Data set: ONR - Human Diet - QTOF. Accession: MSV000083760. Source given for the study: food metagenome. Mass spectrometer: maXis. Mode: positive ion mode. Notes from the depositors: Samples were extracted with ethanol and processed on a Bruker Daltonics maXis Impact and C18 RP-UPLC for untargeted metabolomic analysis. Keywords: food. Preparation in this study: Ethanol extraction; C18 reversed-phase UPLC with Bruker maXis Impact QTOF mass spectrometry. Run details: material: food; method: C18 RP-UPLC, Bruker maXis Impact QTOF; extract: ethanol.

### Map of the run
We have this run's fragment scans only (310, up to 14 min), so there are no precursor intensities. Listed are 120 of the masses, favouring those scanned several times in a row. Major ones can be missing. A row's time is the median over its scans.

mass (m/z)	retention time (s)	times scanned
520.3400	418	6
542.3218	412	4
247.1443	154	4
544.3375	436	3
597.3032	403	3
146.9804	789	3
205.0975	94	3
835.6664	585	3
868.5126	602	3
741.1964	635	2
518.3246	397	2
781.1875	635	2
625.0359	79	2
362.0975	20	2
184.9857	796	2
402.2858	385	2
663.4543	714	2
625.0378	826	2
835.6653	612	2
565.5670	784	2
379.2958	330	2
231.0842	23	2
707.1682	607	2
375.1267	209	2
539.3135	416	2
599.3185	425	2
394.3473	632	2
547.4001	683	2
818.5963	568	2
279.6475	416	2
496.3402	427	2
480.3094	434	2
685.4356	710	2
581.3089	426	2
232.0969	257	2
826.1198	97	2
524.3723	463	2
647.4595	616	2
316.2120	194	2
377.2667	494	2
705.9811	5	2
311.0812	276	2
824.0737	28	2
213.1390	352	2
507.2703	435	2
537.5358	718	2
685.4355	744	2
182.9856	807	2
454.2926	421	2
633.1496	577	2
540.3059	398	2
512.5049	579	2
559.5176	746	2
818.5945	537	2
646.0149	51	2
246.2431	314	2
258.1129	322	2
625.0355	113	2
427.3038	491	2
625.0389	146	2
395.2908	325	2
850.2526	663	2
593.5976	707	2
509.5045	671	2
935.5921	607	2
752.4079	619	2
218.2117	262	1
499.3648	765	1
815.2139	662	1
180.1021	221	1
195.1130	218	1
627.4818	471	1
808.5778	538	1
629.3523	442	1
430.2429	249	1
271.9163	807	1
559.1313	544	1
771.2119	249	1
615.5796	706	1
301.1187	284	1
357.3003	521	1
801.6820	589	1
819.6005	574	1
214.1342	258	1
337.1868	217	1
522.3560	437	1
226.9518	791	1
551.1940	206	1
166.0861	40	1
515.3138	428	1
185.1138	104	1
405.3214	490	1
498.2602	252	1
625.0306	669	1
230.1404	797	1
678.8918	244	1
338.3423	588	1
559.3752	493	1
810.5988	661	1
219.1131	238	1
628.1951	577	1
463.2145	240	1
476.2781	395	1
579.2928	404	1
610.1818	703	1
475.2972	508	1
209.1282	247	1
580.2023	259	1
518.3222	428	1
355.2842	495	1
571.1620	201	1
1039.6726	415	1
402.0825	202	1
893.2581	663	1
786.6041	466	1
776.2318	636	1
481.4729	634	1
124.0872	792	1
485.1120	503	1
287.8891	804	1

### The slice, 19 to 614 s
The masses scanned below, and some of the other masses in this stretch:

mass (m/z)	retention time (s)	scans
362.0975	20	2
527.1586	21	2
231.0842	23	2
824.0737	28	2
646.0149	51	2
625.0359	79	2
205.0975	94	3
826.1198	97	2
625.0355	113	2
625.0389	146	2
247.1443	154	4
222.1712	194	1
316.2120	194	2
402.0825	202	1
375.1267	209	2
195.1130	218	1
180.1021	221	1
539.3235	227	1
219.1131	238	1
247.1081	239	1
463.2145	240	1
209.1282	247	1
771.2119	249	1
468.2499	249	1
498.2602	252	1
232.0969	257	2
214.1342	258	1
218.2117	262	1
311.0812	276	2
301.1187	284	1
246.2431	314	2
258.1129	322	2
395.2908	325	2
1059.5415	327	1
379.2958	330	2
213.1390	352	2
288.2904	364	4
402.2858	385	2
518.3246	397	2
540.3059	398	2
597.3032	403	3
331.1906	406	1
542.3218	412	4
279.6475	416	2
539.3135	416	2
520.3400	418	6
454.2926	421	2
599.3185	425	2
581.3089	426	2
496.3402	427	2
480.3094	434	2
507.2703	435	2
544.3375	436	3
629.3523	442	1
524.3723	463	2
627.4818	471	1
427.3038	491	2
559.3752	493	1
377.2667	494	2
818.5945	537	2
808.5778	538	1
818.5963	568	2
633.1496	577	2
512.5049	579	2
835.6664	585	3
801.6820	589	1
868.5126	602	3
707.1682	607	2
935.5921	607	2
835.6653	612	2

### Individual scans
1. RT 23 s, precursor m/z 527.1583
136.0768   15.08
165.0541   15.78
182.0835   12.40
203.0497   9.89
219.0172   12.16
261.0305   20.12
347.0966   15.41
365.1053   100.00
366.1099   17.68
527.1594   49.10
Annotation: C18H32NaO16+; most likely C18H32O16 as [M+Na]+. No structure assigned.
Fragment ions:
- 165.0541 = C9H9O3+
- 365.1053 = C12H22NaO11+ (C6H10O5 lost)
- 527.1594 = C18H32NaO16+ precursor

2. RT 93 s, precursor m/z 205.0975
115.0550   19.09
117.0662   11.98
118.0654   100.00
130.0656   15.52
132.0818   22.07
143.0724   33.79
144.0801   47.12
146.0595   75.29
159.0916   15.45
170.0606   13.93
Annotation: Putatively Tryptophan (C11H12N2O2, [M+H]+): NC(Cc1c[nH]c2ccccc12)C(=O)O.
Fragment ions:
- 115.0550 = C9H7+ (C2H6N2O2 lost)
- 117.0662 = C4H9N2O2+ (C7H4 lost)
- 118.0654 = C8H8N+ from *c1c[nH]c2ccccc12
- 130.0656 = C9H8N+ indolylmethyl (quinolinium)
- 132.0818 = C9H10N+ from *Cc1c[nH]c2ccccc12
- 143.0724 = C10H9N+•
- 144.0801 = C10H10N+ (CH3NO2 lost)
- 146.0595 = C9H8NO+ (C2H5NO lost)
- 159.0916 = C10H11N2+ tryptophan immonium
- 170.0606 = C11H8NO+ (H2O + NH3 lost)

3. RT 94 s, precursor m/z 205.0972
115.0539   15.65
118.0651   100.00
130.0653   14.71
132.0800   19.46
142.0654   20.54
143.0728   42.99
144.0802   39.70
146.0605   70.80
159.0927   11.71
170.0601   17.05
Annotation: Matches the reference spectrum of Tryptophan. Formula C11H12N2O2, ion [M+H]+, structure NC(Cc1c[nH]c2ccccc12)C(=O)O.
Fragment ions:
- 115.0539 = C9H7+ (C2H6N2O2 lost)
- 118.0651 = C8H8N+ from *c1c[nH]c2ccccc12
- 130.0653 = C9H8N+ indolylmethyl (quinolinium)
- 132.0800 = C9H10N+ from *Cc1c[nH]c2ccccc12
- 142.0654 = C10H8N+ (CH5NO2 lost)
- 143.0728 = C10H9N+•
- 144.0802 = C10H10N+ (CH3NO2 lost)
- 146.0605 = C9H8NO+ (C2H5NO lost)
- 159.0927 = C10H11N2+ tryptophan immonium
- 170.0601 = C11H8NO+ (H2O + NH3 lost)

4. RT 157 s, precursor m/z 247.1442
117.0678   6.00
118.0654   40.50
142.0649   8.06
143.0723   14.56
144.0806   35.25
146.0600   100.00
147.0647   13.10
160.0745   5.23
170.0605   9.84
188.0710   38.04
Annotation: Ion formula C14H19N2O2+; adduct and structure open.
Fragment ions:
- 118.0654 = C8H8N+ (C6H11NO2 lost)
- 142.0649 = C10H8N+ (C4H11NO2 lost)
- 143.0723 = C10H9N+•
- 144.0806 = C10H10N+ (C4H9NO2 lost)
- 146.0600 = C9H8NO+ (C5H11NO lost)
- 170.0605 = C11H8NO+
- 188.0710 = C11H10NO2+ (C3H9N lost)

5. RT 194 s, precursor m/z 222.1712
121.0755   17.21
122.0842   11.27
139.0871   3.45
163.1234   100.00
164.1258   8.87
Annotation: C11H20N5+; most likely C11H19N5 as [M+H]+. No structure assigned.
Fragment ions:
- 121.0755 = C7H9N2+ (C4H11N3 lost)
- 122.0842 = C7H10N2+•
- 163.1234 = C10H15N2+ (CH5N3 lost)

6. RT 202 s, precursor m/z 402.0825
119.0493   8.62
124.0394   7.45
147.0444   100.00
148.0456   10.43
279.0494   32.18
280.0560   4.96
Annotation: Ion formula C19H16NO9+; adduct and structure open.
Fragment ions:
- 119.0493 = C8H7O+
- 124.0394 = C6H6NO2+
- 147.0444 = C9H7O2+
- 279.0494 = C13H11O7+ (C6H5NO2 lost)

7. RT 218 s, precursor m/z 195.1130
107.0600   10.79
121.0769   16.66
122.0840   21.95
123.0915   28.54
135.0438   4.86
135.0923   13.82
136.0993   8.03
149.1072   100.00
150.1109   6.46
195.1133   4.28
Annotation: C10H15N2O2+; most likely C10H14N2O2 as [M+H]+. No structure assigned.
Fragment ions:
- 107.0600 = C6H7N2+ (C4H8O2 lost)
- 121.0769 = C7H9N2+ (C3H6O2 lost)
- 122.0840 = C7H10N2+•
- 123.0915 = C7H11N2+ (C3H4O2 lost)
- 135.0438 = C8H7O2+ (C2H8N2 lost)
- 135.0923 = C8H11N2+ (C2H4O2 lost)
- 149.1072 = C9H13N2+ (CH2O2 lost)
- 195.1133 = C10H15N2O2+ precursor
Candidates for C10H14N2O2 [M+H]+, with the chance of each:
- 4-(5,6-dimethylpyrazin-2-yl)butanoic acid, Cc1ncc(CCCC(=O)O)nc1C 0.10
- Cc1cnc(C)c(CCCC(=O)O)n1 (in silico) 0.07
- Cc1cnc(CCCC(=O)O)c(C)n1 (in silico) 0.04
- none of these 0.79

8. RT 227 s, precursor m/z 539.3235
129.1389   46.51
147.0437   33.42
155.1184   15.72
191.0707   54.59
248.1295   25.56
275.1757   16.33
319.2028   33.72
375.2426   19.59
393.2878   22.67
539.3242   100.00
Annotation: C30H43N4O5+; most likely C30H42N4O5 as [M+H]+. No structure assigned.
Fragment ions:
- 129.1389 = C7H17N2+
- 147.0437 = C9H7O2+
- 155.1184 = C8H15N2O+
- 191.0707 = C11H11O3+
- 248.1295 = C14H18NO3+
- 275.1757 = C16H23N2O2+
- 319.2028 = C18H27N2O3+
- 375.2426 = C25H31N2O+ (C5H12N2O4 lost)
- 539.3242 = C30H43N4O5+ precursor
Candidates for C30H42N4O5 [M+H]+, with the chance of each:
- COc1ccc(C=CC(=O)N2CCCCNCCCNC(c3ccc(O)cc3)CC(=O)NCCC2)cc1OC (in silico) 0.13
- none of these 0.87

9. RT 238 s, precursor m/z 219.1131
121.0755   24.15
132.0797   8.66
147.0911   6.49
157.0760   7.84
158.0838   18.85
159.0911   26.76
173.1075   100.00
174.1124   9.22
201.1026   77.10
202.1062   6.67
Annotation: C12H15N2O2+; most likely C12H14N2O2 as [M+H]+. No structure assigned.
Fragment ions:
- 121.0755 = C7H9N2+ (C5H6O2 lost)
- 147.0911 = C9H11N2+ (C3H4O2 lost)
- 157.0760 = C10H9N2+ (C2H6O2 lost)
- 158.0838 = C10H10N2+•
- 159.0911 = C10H11N2+ (C2H4O2 lost)
- 173.1075 = C11H13N2+ (CH2O2 lost)
- 201.1026 = C12H13N2O+ (H2O lost)
Candidates for C12H14N2O2 [M+H]+, with the chance of each:
- [5-[(3,6-dimethylpyrazin-2-yl)methyl]furan-2-yl]methanol, Cc1cnc(C)c(Cc2ccc(CO)o2)n1 0.06
- [5-[(3,5-dimethylpyrazin-2-yl)methyl]furan-2-yl]methanol, Cc1cnc(Cc2ccc(CO)o2)c(C)n1 0.05
- none of these 0.89

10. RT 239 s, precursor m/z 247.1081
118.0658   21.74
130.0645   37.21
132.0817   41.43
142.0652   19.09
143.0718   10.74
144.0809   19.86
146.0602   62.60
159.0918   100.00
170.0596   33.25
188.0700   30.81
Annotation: C13H14N2O3, seen as [M+H]+. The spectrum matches N-Acetyltryptophan, CC(O)=NC(Cc1c[nH]c2ccccc12)C(=O)O (MSI level 2).
Fragment ions:
- 118.0658 = C8H8N+ from *c1c[nH]c2ccccc12
- 130.0645 = C9H8N+ indolylmethyl (quinolinium)
- 132.0817 = C9H10N+ from *Cc1c[nH]c2ccccc12
- 142.0652 = C10H8N+ (C3H7NO3 lost)
- 144.0809 = C10H10N+ (C3H5NO3 lost)
- 146.0602 = C9H8NO+ (C4H7NO2 lost)
- 159.0918 = C10H11N2+ tryptophan immonium
- 170.0596 = C11H8NO+ (C2H7NO2 lost)
- 188.0700 = C11H10NO2+ from *C(Cc1c[nH]c2ccccc12)C(=O)O

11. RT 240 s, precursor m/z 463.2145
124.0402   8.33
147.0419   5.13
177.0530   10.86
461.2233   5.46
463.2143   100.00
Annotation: Best structure, with high confidence: Tiospirone, O=C1CC2(CCCC2)CC(=O)N1CCCCN1CCN(c2nsc3ccccc23)CC1 (C24H32N4O2S, [M+Na]+).
Fragment ions:
- 124.0402 = C6H6NO2+
- 147.0419 = C7H8NaO2+
- 177.0530 = C8H7N3O2+•
- 463.2143 = C24H32N4NaO2S+ precursor
Candidates for C24H32N4O2S [M+Na]+, with the chance of each:
- Tiospirone, O=C1CC2(CCCC2)CC(=O)N1CCCCN1CCN(c2nsc3ccccc23)CC1 0.96
- none of these 0.04

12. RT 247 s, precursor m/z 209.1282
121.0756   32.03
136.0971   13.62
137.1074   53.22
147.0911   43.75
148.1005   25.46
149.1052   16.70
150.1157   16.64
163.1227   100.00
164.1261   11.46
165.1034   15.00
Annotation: Ion formula C11H17N2O2+; adduct and structure open.
Fragment ions:
- 121.0756 = C7H9N2+ (C4H8O2 lost)
- 137.1074 = C8H13N2+ (C3H4O2 lost)
- 147.0911 = C9H11N2+ (C2H6O2 lost)
- 148.1005 = C9H12N2+•
- 150.1157 = C9H14N2+•
- 163.1227 = C10H15N2+ (CH2O2 lost)
- 165.1034 = C9H13N2O+ (C2H4O lost)

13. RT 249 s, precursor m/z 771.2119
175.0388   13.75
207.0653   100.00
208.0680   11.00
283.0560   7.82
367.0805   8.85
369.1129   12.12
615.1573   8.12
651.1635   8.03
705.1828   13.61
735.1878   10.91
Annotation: Ion formula C37H39O18+; adduct and structure open.
Fragment ions:
- 175.0388 = C10H7O3+
- 207.0653 = C11H11O4+
- 369.1129 = C24H17O4+
- 615.1573 = C26H31O17+ (C11H8O lost)
- 705.1828 = C36H33O15+

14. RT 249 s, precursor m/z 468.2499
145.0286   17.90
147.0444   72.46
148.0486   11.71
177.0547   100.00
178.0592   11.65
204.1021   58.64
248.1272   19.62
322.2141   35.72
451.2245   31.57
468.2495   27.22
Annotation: Ion formula C26H34N3O5+; adduct and structure open. Likely class: Cinnamic acids and derivatives.
Fragment ions:
- 145.0286 = C9H5O2+
- 147.0444 = C9H7O2+
- 177.0547 = C10H9O3+
- 204.1021 = C12H14NO2+
- 322.2141 = C19H30O4+•
- 451.2245 = C26H31N2O5+ (NH3 lost)
- 468.2495 = C26H34N3O5+ precursor

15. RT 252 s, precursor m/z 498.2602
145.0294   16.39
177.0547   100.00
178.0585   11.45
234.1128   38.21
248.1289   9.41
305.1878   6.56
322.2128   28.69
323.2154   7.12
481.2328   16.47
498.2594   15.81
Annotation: Ion formula C27H36N3O6+; adduct and structure open.
Fragment ions:
- 145.0294 = C9H5O2+
- 177.0547 = C10H9O3+
- 234.1128 = C13H16NO3+
- 248.1289 = C14H18NO3+
- 322.2128 = C17H28N3O3+ (C10H8O3 lost)
- 481.2328 = C27H33N2O6+ (NH3 lost)
- 498.2594 = C27H36N3O6+ precursor

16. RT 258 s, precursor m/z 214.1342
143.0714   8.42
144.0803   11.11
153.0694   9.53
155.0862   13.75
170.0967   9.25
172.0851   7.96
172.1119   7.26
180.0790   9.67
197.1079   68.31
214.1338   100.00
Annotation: C13H16N3+; most likely C13H15N3 as [M+H]+. No structure assigned.
Fragment ions:
- 144.0803 = C10H10N+ (C3H6N2 lost)
- 153.0694 = C12H9+ (CH7N3 lost)
- 155.0862 = C12H11+ (CH5N3 lost)
- 170.0967 = C12H12N+ (CH4N2 lost)
- 172.1119 = C12H14N+ (CH2N2 lost)
- 197.1079 = C13H13N2+ (NH3 lost)
- 214.1338 = C13H16N3+ precursor

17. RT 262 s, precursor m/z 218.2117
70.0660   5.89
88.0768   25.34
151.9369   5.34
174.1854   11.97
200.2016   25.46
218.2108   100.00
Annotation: C12H28NO2+; most likely C12H27NO2 as [M+H]+. No structure assigned.
Fragment ions:
- 70.0660 = C4H8N+
- 88.0768 = C4H10NO+ (C8H18O lost)
- 174.1854 = C10H24NO+ (C2H4O lost)
- 200.2016 = C12H26NO+ (H2O lost)
- 218.2108 = C12H28NO2+ precursor
Candidates, with the chance of each:
- 2-[2-hydroxyethyl(octyl)amino]ethanol, CCCCCCCCN(CCO)CCO as [M+H]+ 0.33
- Dodecanoic acid, CCCCCCCCCCCC(=O)O as [M+NH4]+ 0.10
- none of these 0.57

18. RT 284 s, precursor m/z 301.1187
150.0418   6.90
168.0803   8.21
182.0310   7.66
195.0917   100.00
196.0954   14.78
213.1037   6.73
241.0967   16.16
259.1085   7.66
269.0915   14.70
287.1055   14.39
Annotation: C16H17N2O4+; most likely C16H16N2O4 as [M+H]+. No structure assigned. Likely class: Carboxylic acids and derivatives.
Fragment ions:
- 168.0803 = C12H10N+ (C4H7NO4 lost)
- 195.0917 = C13H11N2+ (C3H6O4 lost)
- 241.0967 = C14H13N2O2+ (C2H4O2 lost)
- 259.1085 = C14H15N2O3+ (C2H2O lost)
- 269.0915 = C15H13N2O3+ (CH4O lost)
Candidates for C16H16N2O4 [M+H]+, with the chance of each:
- COC(=O)c1ccc(NC(Cc2ccccc2)C(=O)O)cn1 (in silico) 0.22
- none of these 0.78

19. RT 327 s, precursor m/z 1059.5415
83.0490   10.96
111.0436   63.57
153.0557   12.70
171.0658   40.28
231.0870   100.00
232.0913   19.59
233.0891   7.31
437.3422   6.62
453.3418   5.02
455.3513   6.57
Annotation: C52H83O22+; most likely C52H82O22 as [M+H]+. No structure assigned.
Fragment ions:
- 83.0490 = C5H7O+
- 111.0436 = C6H7O2+
- 153.0557 = C8H9O3+
- 171.0658 = C8H11O4+
- 231.0870 = C10H15O6+
- 437.3422 = C30H45O2+
- 453.3418 = C23H49O8+
- 455.3513 = C30H47O3+
Candidates for C52H82O22 [M+H]+, with the chance of each:
- CC(=O)OC1C(C)OC(OC2C(O)C3(C)CCC4(C)C(=CCC5C6(C)CCC(OC7OC(C(=O)O)C(O)C(O)C7OC7OC(CO)C(O)C(O)C7O)C(C)(CO)C6CCC54C)C3CC2(C)CO)C(OC(C)=O)C1O (in silico) 0.11
- none of these 0.89

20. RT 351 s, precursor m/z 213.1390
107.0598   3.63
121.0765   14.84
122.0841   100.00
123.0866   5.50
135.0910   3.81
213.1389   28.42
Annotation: C14H17N2+; most likely C14H16N2 as [M+H]+. No structure assigned.
Fragment ions:
- 121.0765 = C7H9N2+ (C7H8 lost)
- 122.0841 = C7H10N2+•
- 213.1389 = C14H17N2+ precursor
Candidates for C14H16N2 [M+H]+, with the chance of each:
- 3,5-dimethyl-2-(2-phenylethyl)pyrazine, Cc1cnc(CCc2ccccc2)c(C)n1 0.09
- 2,5-dimethyl-3-(2-phenylethyl)pyrazine, Cc1cnc(C)c(CCc2ccccc2)n1 (in silico) 0.03
- none of these 0.88

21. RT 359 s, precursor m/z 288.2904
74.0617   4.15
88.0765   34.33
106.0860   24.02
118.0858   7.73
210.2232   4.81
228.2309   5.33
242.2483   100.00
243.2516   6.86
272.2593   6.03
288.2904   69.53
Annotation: Ion formula C17H38NO2+; adduct and structure open.
Fragment ions:
- 242.2483 = C15H32NO+ (C2H6O lost)
- 272.2593 = C16H34NO2+ (CH4 lost)
- 288.2904 = C17H38NO2+ precursor

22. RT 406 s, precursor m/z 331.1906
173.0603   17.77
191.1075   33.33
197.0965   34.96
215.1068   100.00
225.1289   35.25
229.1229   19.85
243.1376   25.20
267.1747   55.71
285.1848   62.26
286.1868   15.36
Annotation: Tentative: carnosol (C20H26O4, [M+H]+), c1(O)c(C(C)C)cc2c(c1O)C13CCCC(C)(C)C1CC2OC3=O, or a close isomer.
Fragment ions:
- 173.0603 = C11H9O2+ (C9H18O2 lost)
- 191.1075 = C12H15O2+ (C8H12O2 lost)
- 197.0965 = C14H13O+ (C6H14O3 lost)
- 215.1068 = C14H15O2+ (C6H12O2 lost)
- 229.1229 = C15H17O2+ (C5H10O2 lost)
- 243.1376 = C16H19O2+ (C4H8O2 lost)
- 267.1747 = C19H23O+ (CH2O2 + H2O lost)
- 285.1848 = C19H25O2+ (CH2O2 lost)

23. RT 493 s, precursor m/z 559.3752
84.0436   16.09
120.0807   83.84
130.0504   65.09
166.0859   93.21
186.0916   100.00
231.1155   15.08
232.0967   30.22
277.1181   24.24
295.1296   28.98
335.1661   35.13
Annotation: C32H51N2O6+; most likely C32H50N2O6 as [M+H]+. No structure assigned.
Fragment ions:
- 84.0436 = C4H6NO+
- 120.0807 = C8H10N+
- 130.0504 = C5H8NO3+
- 166.0859 = C9H12NO2+
- 186.0916 = C12H12NO+
- 232.0967 = C13H14NO3+
- 277.1181 = C14H17N2O4+
- 295.1296 = C14H19N2O5+
Candidates for C32H50N2O6 [M+H]+, with the chance of each:
- CCCCCCCCC=CCCCCCCCC(=O)NC(CCC(=O)NC(Cc1ccccc1)C(=O)O)C(=O)O (in silico) 0.22
- none of these 0.78

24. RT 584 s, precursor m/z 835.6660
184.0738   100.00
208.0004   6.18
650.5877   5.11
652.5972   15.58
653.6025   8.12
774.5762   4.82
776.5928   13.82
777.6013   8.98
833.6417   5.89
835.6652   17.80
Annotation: Ion formula C47H93N2NaO6P+; adduct and structure open. Likely class: Sphingolipids.
Fragment ions:
- 776.5928 = C44H84NNaO6P+ (C3H9N lost)
- 835.6652 = C47H93N2NaO6P+ precursor

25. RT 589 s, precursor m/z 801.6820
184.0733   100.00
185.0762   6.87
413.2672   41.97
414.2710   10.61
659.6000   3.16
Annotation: sphingomyelin; SM 41:1;O2; C46H93N2O6P; [M+H]+.
Fragment ions:
- 184.0733 = C5H15NO4P+

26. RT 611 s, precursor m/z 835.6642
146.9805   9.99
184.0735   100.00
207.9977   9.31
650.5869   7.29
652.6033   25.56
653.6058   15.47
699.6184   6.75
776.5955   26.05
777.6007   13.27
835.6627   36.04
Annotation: Ion formula C47H93N2NaO6P+; adduct and structure open. Likely class: Sphingolipids.
Fragment ions:
- 207.9977 = C3H8NNaO6P+
- 776.5955 = C44H84NNaO6P+ (C3H9N lost)
- 835.6627 = C47H93N2NaO6P+ precursor

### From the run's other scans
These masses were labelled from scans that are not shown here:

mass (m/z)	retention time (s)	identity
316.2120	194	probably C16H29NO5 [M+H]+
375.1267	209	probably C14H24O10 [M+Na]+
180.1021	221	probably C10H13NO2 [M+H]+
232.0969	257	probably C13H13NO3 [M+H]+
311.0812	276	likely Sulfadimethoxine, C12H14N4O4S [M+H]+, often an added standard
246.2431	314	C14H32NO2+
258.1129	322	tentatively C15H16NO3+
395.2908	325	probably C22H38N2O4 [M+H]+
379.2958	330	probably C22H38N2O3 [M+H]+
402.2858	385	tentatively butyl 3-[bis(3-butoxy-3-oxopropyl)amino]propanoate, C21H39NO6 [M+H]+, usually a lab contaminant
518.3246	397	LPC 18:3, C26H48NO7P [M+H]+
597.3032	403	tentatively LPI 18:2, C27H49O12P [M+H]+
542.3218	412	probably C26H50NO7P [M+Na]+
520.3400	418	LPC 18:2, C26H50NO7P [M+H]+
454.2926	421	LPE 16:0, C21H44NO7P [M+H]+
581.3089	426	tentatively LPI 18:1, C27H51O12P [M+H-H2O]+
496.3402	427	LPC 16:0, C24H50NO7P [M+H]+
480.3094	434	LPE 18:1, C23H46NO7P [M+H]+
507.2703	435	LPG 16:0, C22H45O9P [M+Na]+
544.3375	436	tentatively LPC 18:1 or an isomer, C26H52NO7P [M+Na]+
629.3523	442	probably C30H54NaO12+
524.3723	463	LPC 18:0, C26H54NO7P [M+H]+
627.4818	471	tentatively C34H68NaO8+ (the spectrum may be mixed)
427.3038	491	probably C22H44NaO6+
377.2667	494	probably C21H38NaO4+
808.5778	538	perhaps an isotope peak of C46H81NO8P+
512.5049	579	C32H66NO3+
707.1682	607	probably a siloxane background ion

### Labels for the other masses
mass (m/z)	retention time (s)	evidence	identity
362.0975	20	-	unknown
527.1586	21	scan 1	probably C18H32O16 [M+Na]+
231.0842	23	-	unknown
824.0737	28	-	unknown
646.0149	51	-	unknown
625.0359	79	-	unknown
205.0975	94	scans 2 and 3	putatively Tryptophan, C11H12N2O2 [M+H]+
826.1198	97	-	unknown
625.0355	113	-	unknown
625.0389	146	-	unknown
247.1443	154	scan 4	C14H19N2O2+
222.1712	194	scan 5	probably C11H19N5 [M+H]+
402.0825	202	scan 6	C19H16NO9+
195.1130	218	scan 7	probably C10H14N2O2 [M+H]+
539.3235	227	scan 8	probably C30H42N4O5 [M+H]+
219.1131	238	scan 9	probably C12H14N2O2 [M+H]+
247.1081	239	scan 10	putatively N-Acetyltryptophan, C13H14N2O3 [M+H]+
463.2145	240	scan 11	Tiospirone, C24H32N4O2S [M+Na]+
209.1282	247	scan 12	C11H17N2O2+
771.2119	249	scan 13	C37H39O18+
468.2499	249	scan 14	C26H34N3O5+
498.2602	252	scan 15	C27H36N3O6+
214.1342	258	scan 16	probably C13H15N3 [M+H]+
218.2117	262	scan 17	probably C12H27NO2 [M+H]+
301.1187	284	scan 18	probably C16H16N2O4 [M+H]+
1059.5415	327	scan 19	probably C52H82O22 [M+H]+
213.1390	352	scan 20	probably C14H16N2 [M+H]+
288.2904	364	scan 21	C17H38NO2+
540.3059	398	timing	probably [M+Na]+ of the molecule that gives 518.3246 (LPC 18:3)
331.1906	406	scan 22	tentatively carnosol or an isomer, C20H26O4 [M+H]+
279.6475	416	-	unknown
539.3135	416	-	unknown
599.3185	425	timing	probably [M+H]+ of the molecule that gives 581.3089 (tentatively LPI 18:1)
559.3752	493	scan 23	probably C32H50N2O6 [M+H]+
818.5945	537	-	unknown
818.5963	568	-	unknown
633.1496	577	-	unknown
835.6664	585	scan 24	C47H93N2NaO6P+
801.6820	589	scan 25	SM 41:1;O2, C46H93N2O6P [M+H]+
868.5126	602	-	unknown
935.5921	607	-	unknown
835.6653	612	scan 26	C47H93N2NaO6P+

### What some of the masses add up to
- At 397 s, 2 masses probably come from one molecule, LPC 18:3 (C26H48NO7P): 518.3246 [M+H]+ and 540.3059 [M+Na]+.
- At 426 s, 2 masses probably come from one molecule, tentatively LPI 18:1 (C27H51O12P): 581.3089 [M+H-H2O]+ and 599.3185 [M+H]+.